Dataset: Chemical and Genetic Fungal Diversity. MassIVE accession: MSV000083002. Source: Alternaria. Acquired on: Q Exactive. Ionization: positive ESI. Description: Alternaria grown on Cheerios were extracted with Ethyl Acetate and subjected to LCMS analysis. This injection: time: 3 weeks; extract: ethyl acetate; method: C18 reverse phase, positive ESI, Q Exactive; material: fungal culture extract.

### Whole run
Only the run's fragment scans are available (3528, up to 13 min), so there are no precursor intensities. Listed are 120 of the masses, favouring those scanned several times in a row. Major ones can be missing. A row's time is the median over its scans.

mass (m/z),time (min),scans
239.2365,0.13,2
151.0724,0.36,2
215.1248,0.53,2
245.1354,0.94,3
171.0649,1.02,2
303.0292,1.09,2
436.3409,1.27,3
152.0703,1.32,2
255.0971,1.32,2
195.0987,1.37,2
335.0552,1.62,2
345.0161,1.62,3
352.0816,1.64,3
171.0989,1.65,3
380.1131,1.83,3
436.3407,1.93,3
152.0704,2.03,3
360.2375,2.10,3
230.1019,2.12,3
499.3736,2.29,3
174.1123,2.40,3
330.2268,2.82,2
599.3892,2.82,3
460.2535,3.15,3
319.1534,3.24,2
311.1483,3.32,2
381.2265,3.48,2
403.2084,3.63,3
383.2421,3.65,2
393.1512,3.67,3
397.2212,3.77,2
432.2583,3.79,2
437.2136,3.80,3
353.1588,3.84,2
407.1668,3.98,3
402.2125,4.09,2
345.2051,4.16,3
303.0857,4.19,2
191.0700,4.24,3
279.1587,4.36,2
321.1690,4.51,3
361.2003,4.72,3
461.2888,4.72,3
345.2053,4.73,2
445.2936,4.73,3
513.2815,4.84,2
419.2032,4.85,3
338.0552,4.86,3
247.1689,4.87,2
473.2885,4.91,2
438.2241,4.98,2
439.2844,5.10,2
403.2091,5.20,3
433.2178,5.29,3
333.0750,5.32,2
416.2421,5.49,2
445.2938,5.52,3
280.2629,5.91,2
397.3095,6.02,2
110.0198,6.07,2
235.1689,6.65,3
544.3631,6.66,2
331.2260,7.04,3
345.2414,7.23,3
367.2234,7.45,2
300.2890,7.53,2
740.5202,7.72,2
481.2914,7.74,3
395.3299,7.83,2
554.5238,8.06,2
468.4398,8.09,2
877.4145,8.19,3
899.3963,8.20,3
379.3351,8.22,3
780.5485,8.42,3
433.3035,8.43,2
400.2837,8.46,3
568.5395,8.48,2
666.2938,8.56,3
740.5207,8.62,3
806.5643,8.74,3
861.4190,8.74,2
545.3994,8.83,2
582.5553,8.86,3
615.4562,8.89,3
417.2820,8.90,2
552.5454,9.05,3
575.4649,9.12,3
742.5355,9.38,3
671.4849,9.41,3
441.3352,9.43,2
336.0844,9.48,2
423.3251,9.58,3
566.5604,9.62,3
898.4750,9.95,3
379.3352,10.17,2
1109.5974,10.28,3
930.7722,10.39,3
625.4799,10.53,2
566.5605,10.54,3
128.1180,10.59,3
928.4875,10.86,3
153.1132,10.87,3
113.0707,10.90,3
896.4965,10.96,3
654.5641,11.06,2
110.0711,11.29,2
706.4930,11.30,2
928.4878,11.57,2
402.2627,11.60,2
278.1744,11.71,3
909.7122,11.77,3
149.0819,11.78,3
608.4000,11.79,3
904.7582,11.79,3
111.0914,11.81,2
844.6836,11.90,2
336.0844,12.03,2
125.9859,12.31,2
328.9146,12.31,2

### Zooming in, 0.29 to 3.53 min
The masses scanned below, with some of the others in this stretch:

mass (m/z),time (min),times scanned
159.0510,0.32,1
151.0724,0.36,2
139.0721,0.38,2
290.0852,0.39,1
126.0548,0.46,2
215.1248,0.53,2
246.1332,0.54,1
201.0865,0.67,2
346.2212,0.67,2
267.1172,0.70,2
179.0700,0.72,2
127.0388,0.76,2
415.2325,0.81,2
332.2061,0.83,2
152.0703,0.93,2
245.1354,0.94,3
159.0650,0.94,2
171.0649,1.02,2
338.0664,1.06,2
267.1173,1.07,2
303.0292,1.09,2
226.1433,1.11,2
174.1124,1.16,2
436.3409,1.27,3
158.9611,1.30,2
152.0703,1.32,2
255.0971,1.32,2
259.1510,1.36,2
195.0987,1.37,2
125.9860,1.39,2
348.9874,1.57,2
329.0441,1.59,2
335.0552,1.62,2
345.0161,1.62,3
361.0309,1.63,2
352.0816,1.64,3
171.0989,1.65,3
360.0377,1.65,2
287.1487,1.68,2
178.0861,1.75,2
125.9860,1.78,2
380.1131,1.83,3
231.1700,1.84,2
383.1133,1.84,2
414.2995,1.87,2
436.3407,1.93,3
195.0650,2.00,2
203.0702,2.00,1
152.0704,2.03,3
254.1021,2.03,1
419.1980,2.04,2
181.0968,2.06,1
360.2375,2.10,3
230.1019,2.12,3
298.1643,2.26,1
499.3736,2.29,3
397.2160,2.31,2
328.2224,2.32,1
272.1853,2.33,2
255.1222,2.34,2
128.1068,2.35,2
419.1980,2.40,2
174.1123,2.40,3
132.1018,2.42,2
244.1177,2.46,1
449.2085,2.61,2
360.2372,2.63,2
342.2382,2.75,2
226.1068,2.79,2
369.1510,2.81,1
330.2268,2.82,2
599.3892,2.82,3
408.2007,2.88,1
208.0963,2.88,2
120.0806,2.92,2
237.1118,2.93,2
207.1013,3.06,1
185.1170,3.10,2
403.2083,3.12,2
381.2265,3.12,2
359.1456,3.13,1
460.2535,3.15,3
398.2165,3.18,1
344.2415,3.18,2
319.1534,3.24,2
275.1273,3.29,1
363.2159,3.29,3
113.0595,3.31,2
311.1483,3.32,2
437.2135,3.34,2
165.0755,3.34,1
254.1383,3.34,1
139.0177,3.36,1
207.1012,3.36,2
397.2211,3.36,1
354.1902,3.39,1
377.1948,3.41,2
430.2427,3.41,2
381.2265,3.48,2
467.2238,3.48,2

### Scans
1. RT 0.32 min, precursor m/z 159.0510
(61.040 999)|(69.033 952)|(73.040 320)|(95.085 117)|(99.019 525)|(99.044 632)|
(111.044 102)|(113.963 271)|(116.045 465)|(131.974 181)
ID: C4H7N4O3+; most likely C4H6N4O3 as [M+H]+. No structure assigned.
Structure candidates for C4H6N4O3 [M+H]+, most likely first: 0.46 Allantoin, NC(=O)NC1N=C(O)N=C1O | 0.06 6-amino-5-nitroso-1,3-diazinane-2,4-dione, NC1NC(=O)NC(=O)C1N=O | 0.04 (5-hydroxy-2-oxo-1H-imidazol-3-yl)urea, NC(=O)Nn1cc(O)[nH]c1=O | 0.44 other
Peak formulas, by exact mass: 73.040 C2H5N2O+ | 99.019 C3H3N2O2+ | 116.045 C3H6N3O2+

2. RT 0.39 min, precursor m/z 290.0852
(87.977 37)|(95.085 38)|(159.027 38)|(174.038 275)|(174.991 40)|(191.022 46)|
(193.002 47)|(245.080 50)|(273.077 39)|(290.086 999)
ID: C10H13N5NaO4+; most likely C10H13N5O4 as [M+Na]+. No structure assigned.
Peak formulas, by exact mass: 95.085 C7H11+ | 159.027 C5H4N4NaO+ | 174.038 C5H5N5NaO+ | 290.086 precursor

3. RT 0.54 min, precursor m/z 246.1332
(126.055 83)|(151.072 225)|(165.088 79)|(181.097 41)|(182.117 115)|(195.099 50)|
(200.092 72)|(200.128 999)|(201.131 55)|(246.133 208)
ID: The ion is C11H20NO5+. Likely class: Carboxylic acids and derivatives.
Peak formulas, by exact mass: 126.055 C6H8NO2+ | 182.117 C10H16NO2+ | 200.092 C9H14NO4+ | 200.128 C10H18NO3+ | 246.133 precursor

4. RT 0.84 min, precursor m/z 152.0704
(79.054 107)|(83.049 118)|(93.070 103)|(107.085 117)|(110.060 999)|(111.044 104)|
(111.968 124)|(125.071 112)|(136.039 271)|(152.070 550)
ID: C8H10NO2+; most likely C8H9NO2 as [M+H]+. No structure assigned.
Structure candidates for C8H9NO2 [M+H]+, most likely first: 0.25 Acetaminophen, CC(=O)Nc1ccc(O)cc1 | 0.05 N-(oxepin-2-yl)acetamide, CC(=O)NC1=CC=CC=CO1 | 0.04 2H-azepin-3-yl acetate, CC(=O)OC1=CC=CC=NC1 | 0.04 3-Acetamidophenol, CC(=O)Nc1cccc(O)c1 | 0.62 other
Peak formulas, by exact mass: 79.054 C6H7+ | 83.049 C5H7O+ | 93.070 C7H9+ | 110.060 C6H8NO+ | 111.044 C6H7O2+ | 136.039 C7H6NO2+ | 152.070 precursor

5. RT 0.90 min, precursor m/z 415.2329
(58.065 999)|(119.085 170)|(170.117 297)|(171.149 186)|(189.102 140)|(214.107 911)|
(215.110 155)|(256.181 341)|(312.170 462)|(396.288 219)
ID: [M+H]+ of C22H30N4O4; a weak lead is Tentoxin, CC(C)CC1NC(=O)C(C)N(C)C(=O)CNC(=O)C(=Cc2ccccc2)N(C)C1=O or something close to it.
Peak formulas, by exact mass: 58.065 C3H8N+ | 119.085 C9H11+ | 170.117 C9H16NO2+ | 171.149 C9H19N2O+ | 189.102 C11H13N2O+ | 214.107 C10H16NO4+ | 256.181 C16H22N3+ | 312.170 C18H22N3O2+

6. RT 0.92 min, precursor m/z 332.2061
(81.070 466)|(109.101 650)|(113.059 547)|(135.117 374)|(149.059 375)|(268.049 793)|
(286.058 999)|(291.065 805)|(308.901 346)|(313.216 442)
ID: C16H30NO6+; most likely C16H26O6 as [M+NH4]+. No structure assigned. This scan alone may not settle the call.
Peak formulas, by exact mass: 81.070 C6H9+ | 109.101 C8H13+ | 113.059 C6H9O2+ | 135.117 C10H15+ | 149.059 C9H9O2+

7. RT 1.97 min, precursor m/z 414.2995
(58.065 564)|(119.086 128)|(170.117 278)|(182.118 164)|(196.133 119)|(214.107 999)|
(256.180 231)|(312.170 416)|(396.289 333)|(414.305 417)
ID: C26H40NO3+; most likely C26H39NO3 as [M+H]+. No structure assigned.

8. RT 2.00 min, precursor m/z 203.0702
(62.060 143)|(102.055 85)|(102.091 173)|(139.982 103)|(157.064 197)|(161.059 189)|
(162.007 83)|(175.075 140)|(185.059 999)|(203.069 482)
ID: The ion is C12H11O3+.
Peak formulas, by exact mass: 157.064 C11H9O+ | 161.059 C10H9O2+ | 175.075 C11H11O2+ | 185.059 C12H9O2+ | 203.069 precursor

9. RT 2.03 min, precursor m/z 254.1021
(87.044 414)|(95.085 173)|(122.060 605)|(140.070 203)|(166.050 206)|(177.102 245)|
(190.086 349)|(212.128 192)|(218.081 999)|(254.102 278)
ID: The ion is C12H16NO5+.
Structure candidates for C12H15NO5 [M+H]+, most likely first: 0.12 O=Cc1ccc2n1CC1(CC(O)C(O)CO1)OC2 | 0.88 other
Peak formulas, by exact mass: 87.044 C4H7O2+ | 95.085 C7H11+ | 122.060 C7H8NO+ | 140.070 C7H10NO2+ | 166.050 C8H8NO3+ | 190.086 C11H12NO2+ | 218.081 C12H12NO3+ | 254.102 precursor

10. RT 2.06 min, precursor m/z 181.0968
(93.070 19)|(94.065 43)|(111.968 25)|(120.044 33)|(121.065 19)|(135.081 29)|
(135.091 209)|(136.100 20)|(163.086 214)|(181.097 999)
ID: The ion is C9H13N2O2+.
Peak formulas, by exact mass: 93.070 C7H9+ | 94.065 C6H8N+ | 120.044 C7H6NO+ | 121.065 C8H9O+ | 135.091 C8H11N2+ | 163.086 C9H11N2O+ | 181.097 precursor

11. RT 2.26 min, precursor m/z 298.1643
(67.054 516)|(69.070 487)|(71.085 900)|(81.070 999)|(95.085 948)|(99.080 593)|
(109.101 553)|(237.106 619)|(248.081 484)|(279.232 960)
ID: The ion is C15H24NO5+.
Peak formulas, by exact mass: 67.054 C5H7+ | 69.070 C5H9+ | 71.085 C5H11+ | 81.070 C6H9+ | 95.085 C7H11+ | 99.080 C6H11O+ | 109.101 C8H13+

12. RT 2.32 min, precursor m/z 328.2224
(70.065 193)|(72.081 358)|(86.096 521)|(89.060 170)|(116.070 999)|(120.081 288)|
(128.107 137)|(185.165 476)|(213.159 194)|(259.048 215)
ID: C16H30N3O4+; most likely C16H29N3O4 as [M+H]+. No structure assigned. Likely class: Carboxylic acids and derivatives.
Peak formulas, by exact mass: 70.065 C4H8N+ | 72.081 C4H10N+ | 86.096 C5H12N+ | 116.070 C5H10NO2+ | 120.081 C8H10N+ | 128.107 C7H14NO+ | 185.165 C10H21N2O+ | 213.159 C11H21N2O2+

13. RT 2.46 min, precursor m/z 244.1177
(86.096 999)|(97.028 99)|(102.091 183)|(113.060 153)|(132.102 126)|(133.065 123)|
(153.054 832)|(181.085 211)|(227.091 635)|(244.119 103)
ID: The ion is C11H18NO5+.
Peak formulas, by exact mass: 97.028 C5H5O2+ | 113.060 C6H9O2+ | 133.065 C9H9O+ | 153.054 C8H9O3+ | 181.085 C10H13O3+ | 227.091 C11H15O5+ | 244.119 precursor

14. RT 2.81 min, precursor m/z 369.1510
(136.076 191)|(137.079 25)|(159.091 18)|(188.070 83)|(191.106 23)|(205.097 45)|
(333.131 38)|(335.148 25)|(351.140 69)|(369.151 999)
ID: The ion is C16H26NaO8+. Another ion of the same compound would help confirm this.

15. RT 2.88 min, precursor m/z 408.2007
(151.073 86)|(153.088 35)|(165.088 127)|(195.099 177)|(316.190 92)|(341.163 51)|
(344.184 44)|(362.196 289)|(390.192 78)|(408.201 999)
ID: Tentative composition C21H30NO7+.

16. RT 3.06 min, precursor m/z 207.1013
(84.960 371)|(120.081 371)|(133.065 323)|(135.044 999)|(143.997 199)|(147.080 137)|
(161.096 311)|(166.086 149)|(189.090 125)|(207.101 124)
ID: Neutral losses: H2O to 189.090, CH2O2 to 161.096, C2H4O2 to 147.080. No formula scored well. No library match.

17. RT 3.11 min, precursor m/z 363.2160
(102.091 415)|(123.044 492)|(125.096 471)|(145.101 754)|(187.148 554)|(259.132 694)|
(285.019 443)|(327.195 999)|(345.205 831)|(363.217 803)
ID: C21H31O5+; most likely C21H30O5 as [M+H]+. No structure assigned.
Peak formulas, by exact mass: 123.044 C7H7O2+ | 125.096 C8H13O+ | 145.101 C11H13+ | 187.148 C14H19+ | 259.132 C16H19O3+ | 327.195 C21H27O3+ | 345.205 C21H29O4+ | 363.217 precursor

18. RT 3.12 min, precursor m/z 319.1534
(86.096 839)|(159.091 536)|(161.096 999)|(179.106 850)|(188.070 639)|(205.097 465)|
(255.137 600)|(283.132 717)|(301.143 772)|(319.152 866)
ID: Neutral losses: H2O to 301.143, 2 H2O to 283.132, CH2O2 + H2O to 255.137. Low-mass fragments fit 159.091 C10H11N2+, 86.096 C5H12N+. Commonly read as 159.091 (tryptophan immonium), 86.096 (leucine or isoleucine immonium), though other structures fit. No formula scored well. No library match.

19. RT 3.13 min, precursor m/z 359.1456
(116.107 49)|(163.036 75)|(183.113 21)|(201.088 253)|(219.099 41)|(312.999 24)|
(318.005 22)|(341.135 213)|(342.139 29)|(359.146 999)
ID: C18H24NaO6+; most likely C18H24O6 as [M+Na]+. No structure assigned.
Peak formulas, by exact mass: 163.036 C7H8NaO3+ | 201.088 C11H14NaO2+ | 219.099 C11H16NaO3+ | 341.135 C18H22NaO5+ | 359.146 precursor

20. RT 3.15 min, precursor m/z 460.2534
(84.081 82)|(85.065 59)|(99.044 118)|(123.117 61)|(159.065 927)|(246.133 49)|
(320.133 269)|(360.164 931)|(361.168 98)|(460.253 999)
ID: C22H38NO9+; most likely C22H37NO9 as [M+H]+. No structure assigned.
Structure candidates for C22H37NO9 [M+H]+, most likely first: 0.18 COC(=O)CCC(=O)OCCOC(=O)CCC(=O)OCCN1C(C)(C)CC(O)CC1(C)C (in silico) | 0.82 other
Peak formulas, by exact mass: 84.081 C5H10N+ | 85.065 C5H9O+ | 99.044 C5H7O2+ | 123.117 C9H15+ | 159.065 C7H11O4+ | 246.133 C11H20NO5+ | 320.133 C13H22NO8+ | 360.164 C16H26NO8+ | 460.253 precursor

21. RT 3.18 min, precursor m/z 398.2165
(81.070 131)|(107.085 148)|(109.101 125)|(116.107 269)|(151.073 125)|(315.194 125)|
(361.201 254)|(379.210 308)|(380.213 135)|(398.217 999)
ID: Tentative composition C20H32NO7+. Another ion of the same compound would help confirm this.
Peak formulas, by exact mass: 81.070 C6H9+ | 107.085 C8H11+ | 109.101 C8H13+ | 116.107 C6H14NO+ | 398.217 precursor

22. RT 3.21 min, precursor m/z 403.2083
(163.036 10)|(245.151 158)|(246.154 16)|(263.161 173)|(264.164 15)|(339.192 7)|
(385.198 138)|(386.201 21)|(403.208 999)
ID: C21H32NaO6+; most likely C21H32O6 as [M+Na]+. No structure assigned.
Peak formulas, by exact mass: 163.036 C7H8NaO3+ | 245.151 C14H22NaO2+ | 263.161 C14H24NaO3+ | 339.192 C20H28NaO3+ | 385.198 C21H30NaO5+ | 403.208 precursor

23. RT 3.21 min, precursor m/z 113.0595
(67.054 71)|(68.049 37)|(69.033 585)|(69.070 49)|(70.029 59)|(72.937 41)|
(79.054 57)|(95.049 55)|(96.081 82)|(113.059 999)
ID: Tentatively (Hydroxyethyl)methacrylate, C=C(C)C(=O)OCCO (C6H10O3, [M+H-H2O]+).
Structure candidates for C6H10O3 [M+H-H2O]+, most likely first: 0.66 (Hydroxyethyl)methacrylate, C=C(C)C(=O)OCCO | 0.34 other
Peak formulas, by exact mass: 67.054 C5H7+ | 69.033 C4H5O+ | 69.070 C5H9+ | 95.049 C6H7O+ | 113.059 precursor

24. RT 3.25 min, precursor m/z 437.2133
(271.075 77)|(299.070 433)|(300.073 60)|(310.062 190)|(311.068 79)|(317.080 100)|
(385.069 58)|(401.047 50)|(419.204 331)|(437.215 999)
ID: C21H34NaO8+; most likely C21H34O8 as [M+Na]+. No structure assigned.

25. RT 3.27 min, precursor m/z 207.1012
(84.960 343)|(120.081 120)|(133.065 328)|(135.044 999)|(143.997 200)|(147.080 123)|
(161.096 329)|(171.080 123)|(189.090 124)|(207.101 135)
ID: Neutral losses: H2O to 189.090, 2 H2O to 171.080, CH2O2 to 161.096, C2H4O2 to 147.080. No formula scored well. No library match.

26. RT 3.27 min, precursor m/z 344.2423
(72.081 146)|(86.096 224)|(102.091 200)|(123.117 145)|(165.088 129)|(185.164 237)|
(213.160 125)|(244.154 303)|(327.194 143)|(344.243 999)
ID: C18H34NO5+; most likely C18H33NO5 as [M+H]+. No structure assigned. Likely class: Fatty Acyls. This scan alone may not settle the call.
Structure candidates for C18H33NO5 [M+H]+, most likely first: 0.06 CCCOC(=O)CCC(=O)OC1CC(C)(C)N(CCO)C(C)(C)C1 (in silico) | 0.04 CC(C)OC(=O)CCC(=O)OC1CC(C)(C)N(CCO)C(C)(C)C1 (in silico) | 0.90 other
Peak formulas, by exact mass: 72.081 C4H10N+ | 86.096 C5H12N+ | 102.091 C5H12NO+ | 123.117 C9H15+ | 244.154 C12H22NO4+ | 344.243 precursor

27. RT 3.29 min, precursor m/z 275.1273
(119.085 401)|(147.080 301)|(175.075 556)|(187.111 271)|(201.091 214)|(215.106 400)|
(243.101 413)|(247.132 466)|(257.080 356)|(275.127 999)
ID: The ion is C16H19O4+.
Peak formulas, by exact mass: 119.085 C9H11+ | 147.080 C10H11O+ | 175.075 C11H11O2+ | 187.111 C13H15O+ | 201.091 C13H13O2+ | 215.106 C14H15O2+ | 243.101 C15H15O3+ | 247.132 C15H19O3+ | 275.127 precursor

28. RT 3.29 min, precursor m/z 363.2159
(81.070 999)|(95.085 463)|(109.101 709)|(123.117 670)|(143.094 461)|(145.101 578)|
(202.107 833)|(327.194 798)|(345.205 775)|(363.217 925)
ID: Neutral losses: H2O to 345.205, 2 H2O to 327.194. Low-mass fragments fit 145.101 C11H13+, 123.117 C9H15+, 109.101 C8H13+, 95.085 C7H11+, 81.070 C6H9+. No formula scored well. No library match.

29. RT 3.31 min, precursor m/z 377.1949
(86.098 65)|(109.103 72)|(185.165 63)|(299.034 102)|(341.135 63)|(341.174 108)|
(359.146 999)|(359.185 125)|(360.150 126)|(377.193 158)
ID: C21H29O6+; most likely C21H28O6 as [M+H]+. No structure assigned.

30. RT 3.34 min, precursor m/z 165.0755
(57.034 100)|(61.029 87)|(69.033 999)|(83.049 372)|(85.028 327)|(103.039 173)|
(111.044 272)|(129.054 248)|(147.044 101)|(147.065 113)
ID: The ion is C6H13O5+.
Peak formulas, by exact mass: 57.034 C3H5O+ | 61.029 C2H5O2+ | 69.033 C4H5O+ | 83.049 C5H7O+ | 85.028 C4H5O2+ | 103.039 C4H7O3+ | 111.044 C6H7O2+ | 129.054 C6H9O3+ | 147.065 C6H11O4+

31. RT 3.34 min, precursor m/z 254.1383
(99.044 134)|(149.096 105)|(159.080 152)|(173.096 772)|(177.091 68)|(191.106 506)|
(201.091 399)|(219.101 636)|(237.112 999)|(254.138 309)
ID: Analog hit: Ambrosic acid | C=C(C(=O)O)C1CC2(C)C(=O)CCC23OC1CC3C | [M+NH4]+ | delta -28.0313 | -C2H4. So [M+NH4]+ of C13H16O4. The formula is firmer than the structure.
Peak formulas, by exact mass: 99.044 C5H7O2+ | 149.096 C10H13O+ | 159.080 C11H11O+ | 173.096 C12H13O+ | 177.091 C11H13O2+ | 191.106 C12H15O2+ | 201.091 C13H13O2+ | 219.101 C13H15O3+ | 237.112 C13H17O4+ | 254.138 precursor

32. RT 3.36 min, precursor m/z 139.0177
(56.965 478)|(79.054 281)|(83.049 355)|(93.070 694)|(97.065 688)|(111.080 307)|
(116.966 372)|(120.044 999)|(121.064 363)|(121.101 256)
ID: No formula scored well. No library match.

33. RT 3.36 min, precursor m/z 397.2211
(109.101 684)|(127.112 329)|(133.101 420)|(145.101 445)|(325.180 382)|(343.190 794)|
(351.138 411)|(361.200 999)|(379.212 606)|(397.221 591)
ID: The ion is C21H33O7+.
Peak formulas, by exact mass: 109.101 C8H13+ | 127.112 C8H15O+ | 133.101 C10H13+ | 145.101 C11H13+ | 325.180 C21H25O3+ | 343.190 C21H27O4+ | 361.200 C21H29O5+ | 397.221 precursor

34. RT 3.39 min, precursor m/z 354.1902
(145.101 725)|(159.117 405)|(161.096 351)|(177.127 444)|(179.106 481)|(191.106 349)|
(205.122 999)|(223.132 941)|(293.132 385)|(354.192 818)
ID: The ion is C18H28NO6+.
Peak formulas, by exact mass: 145.101 C11H13+ | 159.117 C12H15+ | 161.096 C11H13O+ | 177.127 C12H17O+ | 179.106 C11H15O2+ | 191.106 C12H15O2+ | 205.122 C13H17O2+ | 223.132 C13H19O3+ | 354.192 precursor

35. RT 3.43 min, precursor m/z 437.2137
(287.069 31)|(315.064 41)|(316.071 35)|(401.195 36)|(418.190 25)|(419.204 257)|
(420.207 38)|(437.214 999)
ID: Tentative composition C21H34NaO8+. Another ion of the same compound would help confirm this.
Peak formulas, by exact mass: 419.204 C21H32NaO7+ | 437.214 precursor

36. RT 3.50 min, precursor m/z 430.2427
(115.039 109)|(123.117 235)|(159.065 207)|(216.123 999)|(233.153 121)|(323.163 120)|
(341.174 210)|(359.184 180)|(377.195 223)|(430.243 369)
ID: [M+H]+ of C21H35NO8, probably COC(=O)CCC(=O)OCCN1C(C)(C)CC(OC(=O)CCC(=O)OC)CC1(C)C. This scan alone may not settle the call.
Structure candidates for C21H35NO8 [M+H]+, most likely first: 0.71 COC(=O)CCC(=O)OCCN1C(C)(C)CC(OC(=O)CCC(=O)OC)CC1(C)C | 0.29 other
Peak formulas, by exact mass: 115.039 C5H7O3+ from *C(=O)CCC(=O)OC | 123.117 C9H15+ | 159.065 C7H11O4+ from *CCOC(=O)CCC(=O)OC | 216.123 C10H18NO4+ | 233.153 C15H21O2+ | 341.174 C21H25O4+ | 359.184 C21H27O5+ | 377.195 C21H29O6+ | 430.243 precursor

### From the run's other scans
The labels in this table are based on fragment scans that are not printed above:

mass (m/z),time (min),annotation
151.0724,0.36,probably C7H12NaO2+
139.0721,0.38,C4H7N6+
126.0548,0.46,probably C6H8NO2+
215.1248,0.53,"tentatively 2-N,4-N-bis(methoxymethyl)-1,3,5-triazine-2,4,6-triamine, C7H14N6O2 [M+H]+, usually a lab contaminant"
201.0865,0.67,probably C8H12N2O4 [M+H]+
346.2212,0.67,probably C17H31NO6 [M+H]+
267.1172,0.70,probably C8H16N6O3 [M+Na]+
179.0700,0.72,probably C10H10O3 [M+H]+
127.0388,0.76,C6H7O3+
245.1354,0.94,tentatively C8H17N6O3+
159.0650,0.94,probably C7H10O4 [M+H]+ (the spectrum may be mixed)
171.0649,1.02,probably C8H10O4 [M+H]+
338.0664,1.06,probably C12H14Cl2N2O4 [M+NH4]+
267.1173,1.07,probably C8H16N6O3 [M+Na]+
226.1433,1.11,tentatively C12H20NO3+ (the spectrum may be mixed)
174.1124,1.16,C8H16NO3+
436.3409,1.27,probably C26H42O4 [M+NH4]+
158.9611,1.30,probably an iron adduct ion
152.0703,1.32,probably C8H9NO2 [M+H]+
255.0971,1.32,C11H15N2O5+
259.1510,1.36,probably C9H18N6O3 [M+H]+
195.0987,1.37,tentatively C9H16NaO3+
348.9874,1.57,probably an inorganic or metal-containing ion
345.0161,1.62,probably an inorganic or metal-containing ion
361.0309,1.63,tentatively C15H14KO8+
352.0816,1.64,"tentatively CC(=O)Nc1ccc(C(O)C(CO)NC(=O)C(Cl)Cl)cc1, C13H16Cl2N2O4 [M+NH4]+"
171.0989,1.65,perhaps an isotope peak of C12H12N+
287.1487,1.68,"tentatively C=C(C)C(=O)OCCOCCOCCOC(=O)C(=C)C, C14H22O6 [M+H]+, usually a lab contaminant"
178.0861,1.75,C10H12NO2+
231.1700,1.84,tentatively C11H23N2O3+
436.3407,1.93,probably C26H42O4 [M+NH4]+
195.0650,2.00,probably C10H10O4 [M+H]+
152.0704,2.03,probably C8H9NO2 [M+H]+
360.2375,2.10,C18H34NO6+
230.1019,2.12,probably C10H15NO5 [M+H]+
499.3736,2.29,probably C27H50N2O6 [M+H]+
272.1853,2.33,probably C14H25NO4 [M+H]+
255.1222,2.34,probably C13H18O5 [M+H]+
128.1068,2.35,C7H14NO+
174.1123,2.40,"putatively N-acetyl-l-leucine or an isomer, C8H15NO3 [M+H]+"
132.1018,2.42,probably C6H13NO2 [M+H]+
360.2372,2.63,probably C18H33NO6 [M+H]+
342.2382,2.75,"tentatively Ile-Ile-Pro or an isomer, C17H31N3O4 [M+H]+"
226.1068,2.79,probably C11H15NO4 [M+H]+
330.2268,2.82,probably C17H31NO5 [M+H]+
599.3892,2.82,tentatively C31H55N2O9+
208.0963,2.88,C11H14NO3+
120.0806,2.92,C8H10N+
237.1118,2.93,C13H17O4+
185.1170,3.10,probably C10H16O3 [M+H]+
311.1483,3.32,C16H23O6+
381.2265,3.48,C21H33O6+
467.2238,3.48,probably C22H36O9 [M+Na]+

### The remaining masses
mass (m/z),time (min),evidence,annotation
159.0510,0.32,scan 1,probably C4H6N4O3 [M+H]+
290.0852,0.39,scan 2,probably C10H13N5O4 [M+Na]+
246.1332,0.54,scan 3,C11H20NO5+
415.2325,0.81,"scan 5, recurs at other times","tentatively Tentoxin or an isomer, C22H30N4O4 [M+H]+ (perhaps background, or a peak's tail)"
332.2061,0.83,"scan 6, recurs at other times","probably C16H26O6 [M+NH4]+ (perhaps background, or a peak's tail)"
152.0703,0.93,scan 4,probably C8H9NO2 [M+H]+
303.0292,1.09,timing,probably [M+H-H2O]+ of the molecule that gives 338.0664 (C12H14Cl2N2O4)
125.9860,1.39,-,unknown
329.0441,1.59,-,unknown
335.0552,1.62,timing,probably [M+H]+ of the molecule that gives 352.0816 (tentatively CC(=O)Nc1ccc(C(O)C(CO)NC(=O)C(Cl)Cl)cc1)
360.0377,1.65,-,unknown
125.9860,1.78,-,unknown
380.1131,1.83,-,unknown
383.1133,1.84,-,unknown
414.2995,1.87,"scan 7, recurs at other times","probably C26H39NO3 [M+H]+ (perhaps background, or a peak's tail)"
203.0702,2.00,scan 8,C12H11O3+
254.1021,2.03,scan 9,C12H16NO5+
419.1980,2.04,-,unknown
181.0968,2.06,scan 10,C9H13N2O2+
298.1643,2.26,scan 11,C15H24NO5+
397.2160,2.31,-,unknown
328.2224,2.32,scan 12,probably C16H29N3O4 [M+H]+
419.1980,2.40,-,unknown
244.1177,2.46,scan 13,C11H18NO5+
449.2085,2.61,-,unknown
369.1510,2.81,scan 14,probably C16H26NaO8+
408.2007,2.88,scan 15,tentatively C21H30NO7+
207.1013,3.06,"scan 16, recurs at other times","unknown (perhaps background, or a peak's tail)"
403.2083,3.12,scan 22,probably C21H32O6 [M+Na]+
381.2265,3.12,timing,probably [M+H]+ of the molecule that gives 403.2083 (C21H32O6)
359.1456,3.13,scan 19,probably C18H24O6 [M+Na]+
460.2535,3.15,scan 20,probably C22H37NO9 [M+H]+
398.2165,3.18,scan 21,tentatively C20H32NO7+
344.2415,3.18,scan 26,probably C18H33NO5 [M+H]+
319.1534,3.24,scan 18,unknown
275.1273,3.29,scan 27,C16H19O4+
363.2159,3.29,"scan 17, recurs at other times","probably C21H30O5 [M+H]+ (perhaps background, or a peak's tail)"
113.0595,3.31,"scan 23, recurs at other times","tentatively (Hydroxyethyl)methacrylate, C6H10O3 [M+H-H2O]+, usually a lab contaminant (perhaps background, or a peak's tail)"
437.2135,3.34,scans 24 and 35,probably C21H34O8 [M+Na]+
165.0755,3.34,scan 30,C6H13O5+
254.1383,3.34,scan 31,probably C13H16O4 [M+NH4]+
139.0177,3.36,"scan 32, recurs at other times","unknown (perhaps background, or a peak's tail)"
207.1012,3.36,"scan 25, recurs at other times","unknown (perhaps background, or a peak's tail)"
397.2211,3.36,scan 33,C21H33O7+
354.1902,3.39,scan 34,C18H28NO6+
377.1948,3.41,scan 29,probably C21H28O6 [M+H]+
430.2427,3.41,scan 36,"likely COC(=O)CCC(=O)OCCN1C(C)(C)CC(OC(=O)CCC(=O)OC)CC1(C)C, C21H35NO8 [M+H]+, usually a lab contaminant"

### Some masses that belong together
- At 1.06 min, 2 masses probably come from one molecule, C12H14Cl2N2O4: 338.0664 [M+NH4]+ and 303.0292 [M+H-H2O]+.
- At 1.64 min, 2 masses probably come from one molecule, tentatively CC(=O)Nc1ccc(C(O)C(CO)NC(=O)C(Cl)Cl)cc1 (C13H16Cl2N2O4): 352.0816 [M+NH4]+ and 335.0552 [M+H]+.
- At 3.12 min, 2 masses probably come from one molecule, C21H32O6: 403.2083 [M+Na]+ and 381.2265 [M+H]+.